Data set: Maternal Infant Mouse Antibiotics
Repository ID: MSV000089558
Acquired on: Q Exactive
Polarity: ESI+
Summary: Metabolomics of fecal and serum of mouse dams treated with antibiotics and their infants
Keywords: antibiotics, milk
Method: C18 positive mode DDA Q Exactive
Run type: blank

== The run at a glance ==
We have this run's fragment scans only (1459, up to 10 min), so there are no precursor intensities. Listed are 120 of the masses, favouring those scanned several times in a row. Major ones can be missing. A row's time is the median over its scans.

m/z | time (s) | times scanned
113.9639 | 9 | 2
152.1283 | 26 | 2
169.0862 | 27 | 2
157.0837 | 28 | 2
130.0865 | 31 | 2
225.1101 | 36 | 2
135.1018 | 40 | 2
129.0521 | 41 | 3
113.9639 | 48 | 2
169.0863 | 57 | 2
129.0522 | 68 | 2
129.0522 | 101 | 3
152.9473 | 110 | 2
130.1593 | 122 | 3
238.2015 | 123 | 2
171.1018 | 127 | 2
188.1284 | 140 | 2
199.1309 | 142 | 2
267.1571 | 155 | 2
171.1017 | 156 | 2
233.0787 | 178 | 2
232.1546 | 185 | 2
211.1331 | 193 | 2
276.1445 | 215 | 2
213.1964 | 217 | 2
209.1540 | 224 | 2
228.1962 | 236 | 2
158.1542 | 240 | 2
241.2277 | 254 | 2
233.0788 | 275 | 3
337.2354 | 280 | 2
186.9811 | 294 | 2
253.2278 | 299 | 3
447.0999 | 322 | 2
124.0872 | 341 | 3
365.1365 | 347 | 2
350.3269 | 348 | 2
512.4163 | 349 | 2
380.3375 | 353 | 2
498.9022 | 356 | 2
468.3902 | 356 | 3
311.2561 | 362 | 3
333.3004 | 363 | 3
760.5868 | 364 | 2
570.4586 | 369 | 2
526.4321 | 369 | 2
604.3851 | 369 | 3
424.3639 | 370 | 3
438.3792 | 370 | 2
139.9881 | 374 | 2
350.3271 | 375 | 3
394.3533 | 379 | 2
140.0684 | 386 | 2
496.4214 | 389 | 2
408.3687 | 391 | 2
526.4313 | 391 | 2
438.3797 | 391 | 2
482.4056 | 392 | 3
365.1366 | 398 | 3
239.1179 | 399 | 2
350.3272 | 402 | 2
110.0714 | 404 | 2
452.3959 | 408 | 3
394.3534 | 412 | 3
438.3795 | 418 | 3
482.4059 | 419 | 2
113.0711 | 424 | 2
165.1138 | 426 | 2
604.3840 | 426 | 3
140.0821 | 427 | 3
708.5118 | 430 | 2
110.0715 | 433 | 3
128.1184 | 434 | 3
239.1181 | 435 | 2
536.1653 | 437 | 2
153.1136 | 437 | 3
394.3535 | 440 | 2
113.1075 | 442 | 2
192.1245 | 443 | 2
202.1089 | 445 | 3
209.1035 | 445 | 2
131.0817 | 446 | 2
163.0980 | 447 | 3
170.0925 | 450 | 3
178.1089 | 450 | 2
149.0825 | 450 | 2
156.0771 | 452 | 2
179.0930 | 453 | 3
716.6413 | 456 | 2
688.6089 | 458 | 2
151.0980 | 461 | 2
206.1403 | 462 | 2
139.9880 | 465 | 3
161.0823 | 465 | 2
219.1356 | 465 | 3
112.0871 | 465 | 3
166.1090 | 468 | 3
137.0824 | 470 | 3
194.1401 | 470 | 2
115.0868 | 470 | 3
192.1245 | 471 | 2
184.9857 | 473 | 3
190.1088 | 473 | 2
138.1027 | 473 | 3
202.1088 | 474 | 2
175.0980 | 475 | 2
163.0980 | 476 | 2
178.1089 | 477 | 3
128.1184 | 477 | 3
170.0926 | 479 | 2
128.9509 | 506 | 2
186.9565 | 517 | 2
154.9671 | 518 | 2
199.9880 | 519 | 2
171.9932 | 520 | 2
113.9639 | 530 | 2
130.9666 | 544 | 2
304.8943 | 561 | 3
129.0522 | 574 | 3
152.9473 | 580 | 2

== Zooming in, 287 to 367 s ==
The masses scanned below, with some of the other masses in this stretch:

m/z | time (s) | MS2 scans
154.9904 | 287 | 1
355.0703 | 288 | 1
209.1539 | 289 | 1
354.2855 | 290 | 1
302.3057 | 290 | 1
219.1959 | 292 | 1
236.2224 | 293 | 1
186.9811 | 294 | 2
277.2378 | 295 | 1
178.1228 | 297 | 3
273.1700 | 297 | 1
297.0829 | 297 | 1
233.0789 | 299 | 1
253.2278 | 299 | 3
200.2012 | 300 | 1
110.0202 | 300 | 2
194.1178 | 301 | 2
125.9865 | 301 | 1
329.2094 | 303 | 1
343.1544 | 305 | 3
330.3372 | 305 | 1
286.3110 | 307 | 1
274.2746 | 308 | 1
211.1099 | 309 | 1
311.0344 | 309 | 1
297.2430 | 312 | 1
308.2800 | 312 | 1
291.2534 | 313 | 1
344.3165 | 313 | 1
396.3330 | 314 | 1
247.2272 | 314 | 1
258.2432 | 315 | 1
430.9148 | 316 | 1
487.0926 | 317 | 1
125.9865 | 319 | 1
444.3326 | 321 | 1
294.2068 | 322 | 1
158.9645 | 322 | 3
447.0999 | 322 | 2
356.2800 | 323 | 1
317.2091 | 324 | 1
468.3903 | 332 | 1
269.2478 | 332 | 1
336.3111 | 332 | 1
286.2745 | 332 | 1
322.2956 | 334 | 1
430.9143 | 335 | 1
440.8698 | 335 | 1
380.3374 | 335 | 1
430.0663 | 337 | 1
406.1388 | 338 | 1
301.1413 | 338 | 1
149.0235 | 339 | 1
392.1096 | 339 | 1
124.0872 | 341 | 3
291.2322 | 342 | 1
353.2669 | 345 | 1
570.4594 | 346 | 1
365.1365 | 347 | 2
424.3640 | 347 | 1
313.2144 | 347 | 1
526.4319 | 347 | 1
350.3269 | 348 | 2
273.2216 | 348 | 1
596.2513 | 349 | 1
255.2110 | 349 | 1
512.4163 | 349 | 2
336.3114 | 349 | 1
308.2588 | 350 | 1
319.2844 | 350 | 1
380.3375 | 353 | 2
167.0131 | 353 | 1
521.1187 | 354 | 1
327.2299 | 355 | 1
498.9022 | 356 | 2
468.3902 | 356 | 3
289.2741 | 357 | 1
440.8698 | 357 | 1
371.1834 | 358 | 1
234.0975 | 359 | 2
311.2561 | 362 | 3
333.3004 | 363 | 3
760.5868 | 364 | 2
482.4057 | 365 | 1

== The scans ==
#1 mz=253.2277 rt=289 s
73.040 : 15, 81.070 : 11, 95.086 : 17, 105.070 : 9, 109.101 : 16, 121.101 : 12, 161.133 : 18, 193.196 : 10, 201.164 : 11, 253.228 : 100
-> Ion formula probably C15H29N2O+. A better scan would help confirm this.
Assigned peaks:
  253.228 precursor
  193.196 C14H25+ (loss of CH4N2O)
  161.133 C12H17+
  121.101 C9H13+ (loss of C6H16N2O)
  109.101 C8H13+ (loss of C7H16N2O)
  105.070 C8H9+
  95.086 C7H11+ (loss of C8H18N2O)
  81.070 C6H9+ (loss of C9H20N2O)
  73.040 C2H5N2O+ (loss of C13H24)

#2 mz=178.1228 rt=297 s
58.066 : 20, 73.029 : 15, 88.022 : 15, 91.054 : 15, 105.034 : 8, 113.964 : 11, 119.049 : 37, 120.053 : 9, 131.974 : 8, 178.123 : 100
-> Composition C11H16NO+; not identified further.

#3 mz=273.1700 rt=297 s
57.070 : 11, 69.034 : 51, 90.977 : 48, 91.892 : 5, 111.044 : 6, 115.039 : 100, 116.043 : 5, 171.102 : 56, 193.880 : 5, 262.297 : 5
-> [M+H]+ of C14H24O5; best candidate, uncertain: dibutyl oxolane-2,5-dicarboxylate, CCCCOC(=O)C1CCC(C(=O)OCCCC)O1.
Ranked candidates for C14H24O5 [M+H]+:
  dibutyl oxolane-2,5-dicarboxylate, CCCCOC(=O)C1CCC(C(=O)OCCCC)O1, p=0.52
  bis(2-methylpropyl) oxolane-2,5-dicarboxylate, CC(C)COC(=O)C1CCC(C(=O)OCC(C)C)O1, p=0.06
  none of these, p=0.42
Assigned peaks:
  171.102 C9H15O3+ (loss of C5H10O2)
  115.039 C5H7O3+ (loss of C9H18O2)
  111.044 C6H7O2+ (loss of C8H18O3)
  69.034 C4H5O+
  57.070 C4H9+

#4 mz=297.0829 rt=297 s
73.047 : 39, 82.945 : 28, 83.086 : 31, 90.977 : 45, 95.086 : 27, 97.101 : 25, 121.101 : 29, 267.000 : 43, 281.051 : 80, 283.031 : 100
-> Small ions: 95.086 C7H11+, 83.086 C6H11+. No formula scored well. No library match.

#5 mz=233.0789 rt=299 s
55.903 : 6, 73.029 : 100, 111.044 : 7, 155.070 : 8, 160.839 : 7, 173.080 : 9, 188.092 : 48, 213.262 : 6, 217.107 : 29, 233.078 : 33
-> Likely 2-(2-Hydroxyethoxy)ethyl benzoate, O=C(OCCOCCO)c1ccccc1 (C11H14O4, [M+Na]+). Class: Benzene and substituted derivatives. This ion alone may not settle the call.
Assigned peaks:
  233.078 precursor
  173.080 C8H13O4+ (loss of C3HNa)
  155.070 C8H11O3+ (loss of C3H3NaO)
  111.044 C6H7O2+ (loss of C5H7NaO2)
  73.029 C3H5O2+ (loss of C8H9NaO2)

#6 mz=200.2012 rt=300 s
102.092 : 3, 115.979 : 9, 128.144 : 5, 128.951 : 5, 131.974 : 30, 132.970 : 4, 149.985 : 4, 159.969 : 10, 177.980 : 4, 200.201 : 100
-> Composition C12H26NO+; not identified further. A better scan would help confirm this.

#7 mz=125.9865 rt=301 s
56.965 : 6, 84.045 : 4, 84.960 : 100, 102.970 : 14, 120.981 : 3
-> Probably not a sample metabolite as such: calcium adduct ion, CaC3H4NO2+.

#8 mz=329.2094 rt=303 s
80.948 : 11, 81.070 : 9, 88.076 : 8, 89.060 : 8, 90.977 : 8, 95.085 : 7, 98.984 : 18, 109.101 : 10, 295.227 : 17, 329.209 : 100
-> Composition C19H30NaO3+; not identified further. This ion alone may not settle the call.
Assigned peaks:
  329.209 precursor
  109.101 C8H13+
  95.085 C7H11+
  81.070 C6H9+

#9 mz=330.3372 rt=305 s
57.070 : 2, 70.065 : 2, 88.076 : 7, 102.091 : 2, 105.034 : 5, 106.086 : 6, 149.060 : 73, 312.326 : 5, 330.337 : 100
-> Ion C20H44NO2+, likely [M+NH4]+ of C20H40O2; structure open.

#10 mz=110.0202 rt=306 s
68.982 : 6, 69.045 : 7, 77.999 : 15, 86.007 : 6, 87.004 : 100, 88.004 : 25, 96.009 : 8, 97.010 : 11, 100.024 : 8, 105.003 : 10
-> Likely inorganic or metal-containing ion.

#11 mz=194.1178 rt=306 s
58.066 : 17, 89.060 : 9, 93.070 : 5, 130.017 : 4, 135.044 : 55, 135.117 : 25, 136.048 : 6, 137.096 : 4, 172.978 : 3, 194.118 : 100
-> Ion formula probably C11H16NO2+.
Assigned peaks:
  194.118 precursor
  137.096 C9H13O+ (loss of C2H3NO)
  135.117 C10H15+ (loss of CHNO2)
  135.044 C8H7O2+ (loss of C3H9N)
  93.070 C7H9+ (loss of C4H7NO2)
  58.066 C3H8N+ (loss of C8H8O2)

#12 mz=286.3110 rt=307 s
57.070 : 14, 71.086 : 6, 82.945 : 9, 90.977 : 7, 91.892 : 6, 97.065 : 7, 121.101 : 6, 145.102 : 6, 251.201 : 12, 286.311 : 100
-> Composition C18H40NO+; not identified further. A better scan would help confirm this.

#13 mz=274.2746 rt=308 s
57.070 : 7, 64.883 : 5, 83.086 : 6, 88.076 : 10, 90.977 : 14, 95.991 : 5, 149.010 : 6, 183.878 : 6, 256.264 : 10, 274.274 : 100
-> Composition C16H36NO2+; not identified further.

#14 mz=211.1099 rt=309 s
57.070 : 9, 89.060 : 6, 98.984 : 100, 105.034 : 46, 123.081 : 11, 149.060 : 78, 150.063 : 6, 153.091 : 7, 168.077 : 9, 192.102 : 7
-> Ion formula probably C8H20O4P+.

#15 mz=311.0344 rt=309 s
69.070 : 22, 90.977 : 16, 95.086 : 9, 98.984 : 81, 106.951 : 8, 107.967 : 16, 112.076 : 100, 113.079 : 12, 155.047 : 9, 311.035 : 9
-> Small ions: 95.086 C7H11+, 69.070 C5H9+. No formula scored well. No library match.

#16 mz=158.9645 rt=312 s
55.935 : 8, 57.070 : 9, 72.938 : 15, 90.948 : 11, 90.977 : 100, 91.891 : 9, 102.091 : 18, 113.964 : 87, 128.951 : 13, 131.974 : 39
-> Likely salt cluster ion.

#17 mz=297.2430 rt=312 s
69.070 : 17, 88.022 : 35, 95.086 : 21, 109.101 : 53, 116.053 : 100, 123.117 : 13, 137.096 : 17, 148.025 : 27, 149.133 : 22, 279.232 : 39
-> Composition C18H33O3+; not identified further.
Assigned peaks:
  279.232 C18H31O2+ (loss of H2O)
  149.133 C11H17+ (loss of C7H16O3)
  137.096 C9H13O+ (loss of C9H20O2)
  123.117 C9H15+ (loss of C9H18O3)
  109.101 C8H13+ (loss of C10H20O3)
  95.086 C7H11+
  69.070 C5H9+

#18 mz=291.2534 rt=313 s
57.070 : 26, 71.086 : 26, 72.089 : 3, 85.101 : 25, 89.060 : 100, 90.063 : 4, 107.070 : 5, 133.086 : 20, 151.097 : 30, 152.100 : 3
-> [M+H]+ of C16H34O4; a weak lead is 2-[2-(2-decoxyethoxy)ethoxy]ethanol, CCCCCCCCCCOCCOCCOCCO or something close to it. Class: Organooxygen compounds.
Assigned peaks:
  151.097 C6H15O4+ (loss of C10H20)
  107.070 C4H11O3+ (loss of C12H24O)
  85.101 C6H13+
  71.086 C5H11+
  57.070 C4H9+

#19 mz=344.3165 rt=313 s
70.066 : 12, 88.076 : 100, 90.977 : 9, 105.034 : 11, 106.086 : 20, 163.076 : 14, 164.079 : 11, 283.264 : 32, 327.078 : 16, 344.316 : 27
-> [M+H]+ of C20H41NO3; a weak lead is N,N-bis(2-hydroxyethyl)hexadecanamide, CCCCCCCCCCCCCCCC(=O)N(CCO)CCO or something close to it.
Assigned peaks:
  344.316 precursor
  283.264 C18H35O2+ (loss of C2H7NO)
  106.086 C4H12NO2+
  88.076 C4H10NO+
  70.066 C4H8N+

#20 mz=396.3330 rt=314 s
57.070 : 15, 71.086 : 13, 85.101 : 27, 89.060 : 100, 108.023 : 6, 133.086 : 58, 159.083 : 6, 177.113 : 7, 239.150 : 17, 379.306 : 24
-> [M+NH4]+ of C20H42O6; a weak lead is 2-[2-[2-[2-(2-decoxyethoxy)ethoxy]ethoxy]ethoxy]ethanol, CCCCCCCCCCOCCOCCOCCOCCOCCO or something close to it. Class: Organooxygen compounds.
Assigned peaks:
  379.306 C20H43O6+ (loss of NH3)
  239.150 C10H23O6+ (loss of C10H23N)
  177.113 C8H17O4+
  133.086 C6H13O3+
  89.060 C4H9O2+
  85.101 C6H13+
  71.086 C5H11+
  57.070 C4H9+

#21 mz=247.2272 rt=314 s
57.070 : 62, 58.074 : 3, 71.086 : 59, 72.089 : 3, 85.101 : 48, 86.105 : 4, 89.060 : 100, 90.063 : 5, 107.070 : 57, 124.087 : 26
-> Composition C14H31O3+; not identified further.
Assigned peaks:
  107.070 C4H11O3+ (loss of C10H20)
  85.101 C6H13+ (loss of C8H18O3)
  71.086 C5H11+ (loss of C9H20O3)
  57.070 C4H9+ (loss of C10H22O3)

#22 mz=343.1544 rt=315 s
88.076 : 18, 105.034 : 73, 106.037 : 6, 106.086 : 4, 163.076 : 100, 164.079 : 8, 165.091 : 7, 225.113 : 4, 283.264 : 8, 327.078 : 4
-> [M+H]+ of C20H22O5; best candidate, uncertain: Di(propylene glycol) dibenzoate, CC(COCC(C)OC(=O)c1ccccc1)OC(=O)c1ccccc1. Class: Benzene and substituted derivatives.
Ranked candidates for C20H22O5 [M+H]+:
  Di(propylene glycol) dibenzoate, CC(COCC(C)OC(=O)c1ccccc1)OC(=O)c1ccccc1, p=0.59
  2-(2-benzoyloxypropoxy)propyl benzoate, CC(COC(=O)c1ccccc1)OCC(C)OC(=O)c1ccccc1, p=0.11
  3-(3-benzoyloxypropoxy)propyl benzoate, O=C(OCCCOCCCOC(=O)c1ccccc1)c1ccccc1, p=0.10
  2-(1-benzoyloxypropan-2-yloxy)propyl benzoate, CC(COC(=O)c1ccccc1)OC(C)COC(=O)c1ccccc1, p=0.09
  none of these, p=0.11
Assigned peaks:
  165.091 C10H13O2+ (loss of C10H10O3)
  163.076 C10H11O2+ (loss of C10H12O3)
  105.034 C7H5O+

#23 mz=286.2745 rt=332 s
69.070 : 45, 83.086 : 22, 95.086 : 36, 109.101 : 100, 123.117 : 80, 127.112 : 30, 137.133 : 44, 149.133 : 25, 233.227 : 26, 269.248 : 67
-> Ion C17H36NO2+, likely [M+NH4]+ of C17H32O2; structure open.
Assigned peaks:
  269.248 C17H33O2+ (loss of NH3)
  233.227 C17H29+ (loss of 2 H2O + NH3)
  149.133 C11H17+
  137.133 C10H17+
  127.112 C8H15O+ (loss of C9H21NO)
  123.117 C9H15+
  109.101 C8H13+
  95.086 C7H11+
  83.086 C6H11+
  69.070 C5H9+

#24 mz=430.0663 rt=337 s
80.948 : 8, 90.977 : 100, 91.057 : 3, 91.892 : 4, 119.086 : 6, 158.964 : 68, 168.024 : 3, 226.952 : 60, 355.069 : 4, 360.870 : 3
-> Likely inorganic or metal-containing ion.

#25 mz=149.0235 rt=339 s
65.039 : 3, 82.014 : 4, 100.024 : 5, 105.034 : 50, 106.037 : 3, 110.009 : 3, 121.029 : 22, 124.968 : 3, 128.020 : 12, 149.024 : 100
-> Composition C8H5O3+; not identified further.
Assigned peaks:
  149.024 precursor
  121.029 C7H5O2+ (loss of CO)
  105.034 C7H5O+ (loss of CO2)
  65.039 C5H5+ (loss of C3O3)

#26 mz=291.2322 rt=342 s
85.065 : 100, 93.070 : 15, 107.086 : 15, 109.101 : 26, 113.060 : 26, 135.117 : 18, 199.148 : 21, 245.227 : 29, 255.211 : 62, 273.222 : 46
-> Ion C19H31O2+, likely [M+H]+ of C19H30O2; structure open.
Assigned peaks:
  273.222 C19H29O+ (loss of H2O)
  255.211 C19H27+ (loss of 2 H2O)
  245.227 C18H29+ (loss of CH2O2)
  135.117 C10H15+ (loss of C9H16O2)
  113.060 C6H9O2+ (loss of C13H22)
  109.101 C8H13+ (loss of C11H18O2)
  107.086 C8H11+ (loss of C11H20O2)
  93.070 C7H9+ (loss of C12H22O2)
  85.065 C5H9O+

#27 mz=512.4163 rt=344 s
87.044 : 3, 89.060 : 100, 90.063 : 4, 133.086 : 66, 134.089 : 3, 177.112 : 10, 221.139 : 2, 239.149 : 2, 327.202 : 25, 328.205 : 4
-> Ion C26H58NO8+, likely [M+NH4]+ of C26H54O8; structure open.
Assigned peaks:
  327.202 C14H31O8+ (loss of C12H27N)
  177.112 C8H17O4+
  133.086 C6H13O3+
  89.060 C4H9O2+

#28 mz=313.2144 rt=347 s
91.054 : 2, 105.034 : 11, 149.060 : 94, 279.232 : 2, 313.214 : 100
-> Appears at about the same time as scan 26, and the two masses fit one molecule, C19H30O2, as [M+H]+ there and [M+Na]+ here. That would make the ion C19H30NaO2+.
Assigned peaks:
  313.214 precursor
  149.060 C9H9O2+ (loss of C10H21Na)
  105.034 C7H5O+

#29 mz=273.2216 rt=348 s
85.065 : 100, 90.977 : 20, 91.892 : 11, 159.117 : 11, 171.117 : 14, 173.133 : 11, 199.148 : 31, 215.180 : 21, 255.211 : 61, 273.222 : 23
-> Composition C19H29O+; not identified further.
Assigned peaks:
  273.222 precursor
  255.211 C19H27+ (loss of H2O)
  215.180 C16H23+ (loss of C3H6O)
  199.148 C15H19+ (loss of C4H10O)
  173.133 C13H17+ (loss of C6H12O)
  171.117 C13H15+ (loss of C6H14O)
  159.117 C12H15+ (loss of C7H14O)
  85.065 C5H9O+ (loss of C14H20)

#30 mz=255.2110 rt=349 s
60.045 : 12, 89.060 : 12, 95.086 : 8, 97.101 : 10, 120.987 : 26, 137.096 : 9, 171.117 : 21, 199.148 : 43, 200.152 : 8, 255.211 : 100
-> Ion formula probably C19H27+.

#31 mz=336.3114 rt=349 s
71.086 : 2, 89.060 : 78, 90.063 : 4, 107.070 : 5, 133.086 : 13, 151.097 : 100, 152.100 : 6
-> Likely Triethylene Glycol Monododecyl Ether, CCCCCCCCCCCCOCCOCCOCCO or a close isomer (C18H38O4, [M+NH4]+). Class: Organooxygen compounds.
Assigned peaks:
  151.097 C6H15O4+ (loss of C12H27N)
  107.070 C4H11O3+

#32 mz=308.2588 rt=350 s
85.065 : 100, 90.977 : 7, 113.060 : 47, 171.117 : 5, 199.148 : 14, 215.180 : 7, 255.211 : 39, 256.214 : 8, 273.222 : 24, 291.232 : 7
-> Ion C19H34NO2+, likely [M+NH4]+ of C19H30O2; structure open.
Ranked candidates for C19H30O2 [M+NH4]+:
  Androsterone, CC12CCC3C(CCC4CC(O)CCC43C)C1CCC2=O, p=0.11
  3-Hydroxyandrostan-16-one, CC12CCC3C(CCC4CC(O)CCC43C)C1CC(=O)C2, p=0.11
  none of these, p=0.78
Assigned peaks:
  291.232 C19H31O2+ (loss of NH3)
  273.222 C19H29O+ (loss of H2O + NH3)
  255.211 C19H27+ (loss of 2 H2O + NH3)
  215.180 C16H23+
  113.060 C6H9O2+ (loss of C13H25N)
  85.065 C5H9O+

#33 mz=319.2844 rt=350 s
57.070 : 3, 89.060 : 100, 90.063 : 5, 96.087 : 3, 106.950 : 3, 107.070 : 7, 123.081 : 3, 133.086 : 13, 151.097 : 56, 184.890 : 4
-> Appears at about the same time as scan 31, and together they fit one molecule, C18H38O4, as [M+NH4]+ there and [M+H]+ here. [M+H]+ of C18H38O4. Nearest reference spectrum Triethylene Glycol Monododecyl Ether, CCCCCCCCCCCCOCCOCCOCCO; the fit is partial, so an isomer is as likely. Branching and double-bond position are not determined by this spectrum.
Assigned peaks:
  151.097 C6H15O4+ (loss of C12H24)
  107.070 C4H11O3+
  57.070 C4H9+

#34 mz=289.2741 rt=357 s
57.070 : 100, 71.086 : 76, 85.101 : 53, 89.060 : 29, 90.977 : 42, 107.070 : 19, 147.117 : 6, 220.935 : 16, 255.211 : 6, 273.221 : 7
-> Ion C17H37O3+, likely [M+H]+ of C17H36O3; structure open. Class: Organooxygen compounds.
Ranked candidates for C17H36O3 [M+H]+:
  2-(2-tridecoxyethoxy)ethanol, CCCCCCCCCCCCCOCCOCCO, p=0.27
  none of these, p=0.73
Assigned peaks:
  107.070 C4H11O3+ (loss of C13H26)
  85.101 C6H13+
  71.086 C5H11+
  57.070 C4H9+

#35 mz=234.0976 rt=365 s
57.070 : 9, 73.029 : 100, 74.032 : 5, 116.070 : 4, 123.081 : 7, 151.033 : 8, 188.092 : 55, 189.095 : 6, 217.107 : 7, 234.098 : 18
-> Composition C9H16NO6+; not identified further. Class: Carboxylic acids and derivatives.
Ranked candidates for C9H15NO6 [M+H]+:
  2-[bis(2-formyloxyethyl)amino]ethyl formate, O=COCCN(CCOC=O)CCOC=O, p=0.42
  3-[bis(2-formyloxyethyl)amino]propanoic acid, O=COCCN(CCOC=O)CCC(=O)O, p=0.05
  3-[bis(2-carboxyethyl)amino]propanoic acid, O=C(O)CCN(CCC(=O)O)CCC(=O)O, p=0.04
  none of these, p=0.49
Assigned peaks:
  234.098 precursor
  188.092 C8H14NO4+ (loss of CH2O2)
  123.081 C8H11O+ (loss of CH5NO5)
  116.070 C5H10NO2+ (loss of C4H6O4)
  73.029 C3H5O2+ (loss of C6H11NO4)
  57.070 C4H9+ (loss of C5H7NO6)

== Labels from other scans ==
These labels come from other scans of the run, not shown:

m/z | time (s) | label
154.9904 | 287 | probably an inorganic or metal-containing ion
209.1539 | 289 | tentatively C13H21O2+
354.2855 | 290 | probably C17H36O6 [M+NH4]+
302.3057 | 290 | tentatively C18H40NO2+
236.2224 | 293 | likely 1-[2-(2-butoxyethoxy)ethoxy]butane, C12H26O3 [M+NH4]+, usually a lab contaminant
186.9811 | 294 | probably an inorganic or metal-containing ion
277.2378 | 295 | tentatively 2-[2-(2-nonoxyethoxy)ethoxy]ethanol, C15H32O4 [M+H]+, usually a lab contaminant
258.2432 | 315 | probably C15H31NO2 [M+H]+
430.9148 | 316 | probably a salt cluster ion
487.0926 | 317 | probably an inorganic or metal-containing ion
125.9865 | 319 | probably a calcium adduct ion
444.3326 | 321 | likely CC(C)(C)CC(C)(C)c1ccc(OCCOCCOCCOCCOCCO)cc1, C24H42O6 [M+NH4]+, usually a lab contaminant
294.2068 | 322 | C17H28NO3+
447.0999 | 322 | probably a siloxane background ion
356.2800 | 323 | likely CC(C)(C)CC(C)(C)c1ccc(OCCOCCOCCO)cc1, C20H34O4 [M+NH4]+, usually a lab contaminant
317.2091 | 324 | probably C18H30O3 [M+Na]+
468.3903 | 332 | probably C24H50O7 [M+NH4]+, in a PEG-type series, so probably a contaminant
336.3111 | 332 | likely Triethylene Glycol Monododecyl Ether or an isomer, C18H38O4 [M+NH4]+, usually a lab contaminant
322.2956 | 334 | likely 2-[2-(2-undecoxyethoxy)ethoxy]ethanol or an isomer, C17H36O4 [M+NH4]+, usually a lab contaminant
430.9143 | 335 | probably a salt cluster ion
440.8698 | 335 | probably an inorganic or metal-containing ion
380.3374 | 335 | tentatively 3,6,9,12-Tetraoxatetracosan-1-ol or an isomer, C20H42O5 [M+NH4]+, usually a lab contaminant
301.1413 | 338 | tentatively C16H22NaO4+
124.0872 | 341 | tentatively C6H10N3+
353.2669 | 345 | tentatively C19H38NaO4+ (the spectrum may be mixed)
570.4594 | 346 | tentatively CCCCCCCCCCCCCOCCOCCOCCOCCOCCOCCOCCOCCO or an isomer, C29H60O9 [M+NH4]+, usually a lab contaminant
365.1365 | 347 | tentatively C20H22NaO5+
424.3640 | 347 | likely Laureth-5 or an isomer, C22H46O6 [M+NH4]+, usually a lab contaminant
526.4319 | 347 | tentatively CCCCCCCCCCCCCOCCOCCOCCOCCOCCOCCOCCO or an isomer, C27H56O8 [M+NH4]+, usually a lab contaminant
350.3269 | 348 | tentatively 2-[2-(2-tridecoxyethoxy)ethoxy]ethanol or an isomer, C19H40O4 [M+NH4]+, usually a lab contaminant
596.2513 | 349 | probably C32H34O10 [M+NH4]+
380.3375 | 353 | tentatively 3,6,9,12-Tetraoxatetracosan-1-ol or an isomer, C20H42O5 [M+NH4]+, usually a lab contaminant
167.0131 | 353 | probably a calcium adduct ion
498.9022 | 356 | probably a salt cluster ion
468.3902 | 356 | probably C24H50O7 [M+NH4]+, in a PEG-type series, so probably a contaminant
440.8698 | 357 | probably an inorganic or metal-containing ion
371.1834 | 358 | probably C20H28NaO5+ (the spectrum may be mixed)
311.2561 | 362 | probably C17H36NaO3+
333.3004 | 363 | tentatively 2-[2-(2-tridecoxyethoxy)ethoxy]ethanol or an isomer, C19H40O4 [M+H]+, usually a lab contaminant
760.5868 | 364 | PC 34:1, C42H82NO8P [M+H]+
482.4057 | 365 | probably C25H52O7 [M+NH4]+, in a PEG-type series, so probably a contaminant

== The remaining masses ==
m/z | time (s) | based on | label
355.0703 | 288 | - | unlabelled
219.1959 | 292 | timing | probably [M+H]+ of the molecule that gives 236.2224 (likely 1-[2-(2-butoxyethoxy)ethoxy]butane), usually a lab contaminant
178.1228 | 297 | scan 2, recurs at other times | probably C11H16NO+ (perhaps background, or a peak's tail)
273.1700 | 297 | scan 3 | tentatively dibutyl oxolane-2,5-dicarboxylate, C14H24O5 [M+H]+
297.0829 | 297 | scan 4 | unlabelled
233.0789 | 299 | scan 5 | likely 2-(2-Hydroxyethoxy)ethyl benzoate, C11H14O4 [M+Na]+, usually a lab contaminant
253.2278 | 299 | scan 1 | tentatively C15H29N2O+
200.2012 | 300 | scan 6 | probably C12H26NO+
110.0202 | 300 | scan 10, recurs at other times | probably an inorganic or metal-containing ion (perhaps background, or a peak's tail)
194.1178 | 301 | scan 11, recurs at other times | tentatively C11H16NO2+ (perhaps background, or a peak's tail)
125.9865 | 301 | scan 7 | probably a calcium adduct ion
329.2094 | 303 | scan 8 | probably C19H30NaO3+
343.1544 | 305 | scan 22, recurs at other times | tentatively Di(propylene glycol) dibenzoate, C20H22O5 [M+H]+, usually a lab contaminant (perhaps background, or a peak's tail)
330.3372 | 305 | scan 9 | probably C20H40O2 [M+NH4]+
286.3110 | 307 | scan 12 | probably C18H40NO+
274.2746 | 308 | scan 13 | probably C16H36NO2+
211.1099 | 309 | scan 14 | tentatively C8H20O4P+
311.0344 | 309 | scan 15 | unlabelled
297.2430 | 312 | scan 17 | C18H33O3+
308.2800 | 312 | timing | probably [M+NH4]+ of the molecule that gives 291.2534 (tentatively 2-[2-(2-decoxyethoxy)ethoxy]ethanol or an isomer), usually a lab contaminant
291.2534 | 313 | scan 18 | tentatively 2-[2-(2-decoxyethoxy)ethoxy]ethanol or an isomer, C16H34O4 [M+H]+, usually a lab contaminant
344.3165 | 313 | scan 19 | tentatively N,N-bis(2-hydroxyethyl)hexadecanamide or an isomer, C20H41NO3 [M+H]+, usually a lab contaminant
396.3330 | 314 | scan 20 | tentatively 2-[2-[2-[2-(2-decoxyethoxy)ethoxy]ethoxy]ethoxy]ethanol or an isomer, C20H42O6 [M+NH4]+, usually a lab contaminant
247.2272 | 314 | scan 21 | C14H31O3+
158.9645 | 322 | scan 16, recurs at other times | probably a salt cluster ion (perhaps background, or a peak's tail)
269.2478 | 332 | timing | probably [M+H]+ of the molecule that gives 286.2745 (C17H32O2)
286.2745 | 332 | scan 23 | probably C17H32O2 [M+NH4]+
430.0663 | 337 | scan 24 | probably an inorganic or metal-containing ion
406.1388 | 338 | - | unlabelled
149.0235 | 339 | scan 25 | C8H5O3+
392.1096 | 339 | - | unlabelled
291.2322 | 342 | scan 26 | probably C19H30O2 [M+H]+
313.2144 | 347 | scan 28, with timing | probably [M+Na]+ of the molecule that gives 291.2322 (C19H30O2)
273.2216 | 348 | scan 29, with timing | probably [M+H-H2O]+ of the molecule that gives 308.2588 (C19H30O2)
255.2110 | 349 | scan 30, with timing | probably [M+H-2H2O]+ of the molecule that gives 308.2588 (C19H30O2)
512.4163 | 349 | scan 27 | probably C26H54O8 [M+NH4]+, in a PEG-type series, so probably a contaminant
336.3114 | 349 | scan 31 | likely Triethylene Glycol Monododecyl Ether or an isomer, C18H38O4 [M+NH4]+, usually a lab contaminant
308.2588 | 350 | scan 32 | probably C19H30O2 [M+NH4]+
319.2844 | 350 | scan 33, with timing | probably [M+H]+ of the molecule that gives 336.3114 (likely Triethylene Glycol Monododecyl Ether or an isomer), usually a lab contaminant
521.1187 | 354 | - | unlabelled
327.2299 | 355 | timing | probably [M+K]+ of the molecule that gives 289.2741 (C17H36O3)
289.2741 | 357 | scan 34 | probably C17H36O3 [M+H]+
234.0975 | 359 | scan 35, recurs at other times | C9H16NO6+ (perhaps background, or a peak's tail)

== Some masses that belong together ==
- At 293 s, 2 masses probably come from one molecule, likely 1-[2-(2-butoxyethoxy)ethoxy]butane (C12H26O3), usually a lab contaminant: 236.2224 [M+NH4]+ and 219.1959 [M+H]+.
- At 313 s, 2 masses probably come from one molecule, tentatively 2-[2-(2-decoxyethoxy)ethoxy]ethanol or an isomer (C16H34O4), usually a lab contaminant: 291.2534 [M+H]+ and 308.2800 [M+NH4]+.
- At 332 s, 2 masses probably come from one molecule, C17H32O2: 286.2745 [M+NH4]+ and 269.2478 [M+H]+.
- At 342 s, 2 masses probably come from one molecule, C19H30O2: 291.2322 [M+H]+ and 313.2144 [M+Na]+.
- At 349 s, 2 masses probably come from one molecule, likely Triethylene Glycol Monododecyl Ether or an isomer (C18H38O4), usually a lab contaminant: 336.3114 [M+NH4]+ and 319.2844 [M+H]+.
- At 350 s, 3 masses probably come from one molecule, C19H30O2: 308.2588 [M+NH4]+, 273.2216 [M+H-H2O]+ and 255.2110 [M+H-2H2O]+.
- At 357 s, 2 masses probably come from one molecule, C17H36O3: 289.2741 [M+H]+ and 327.2299 [M+K]+.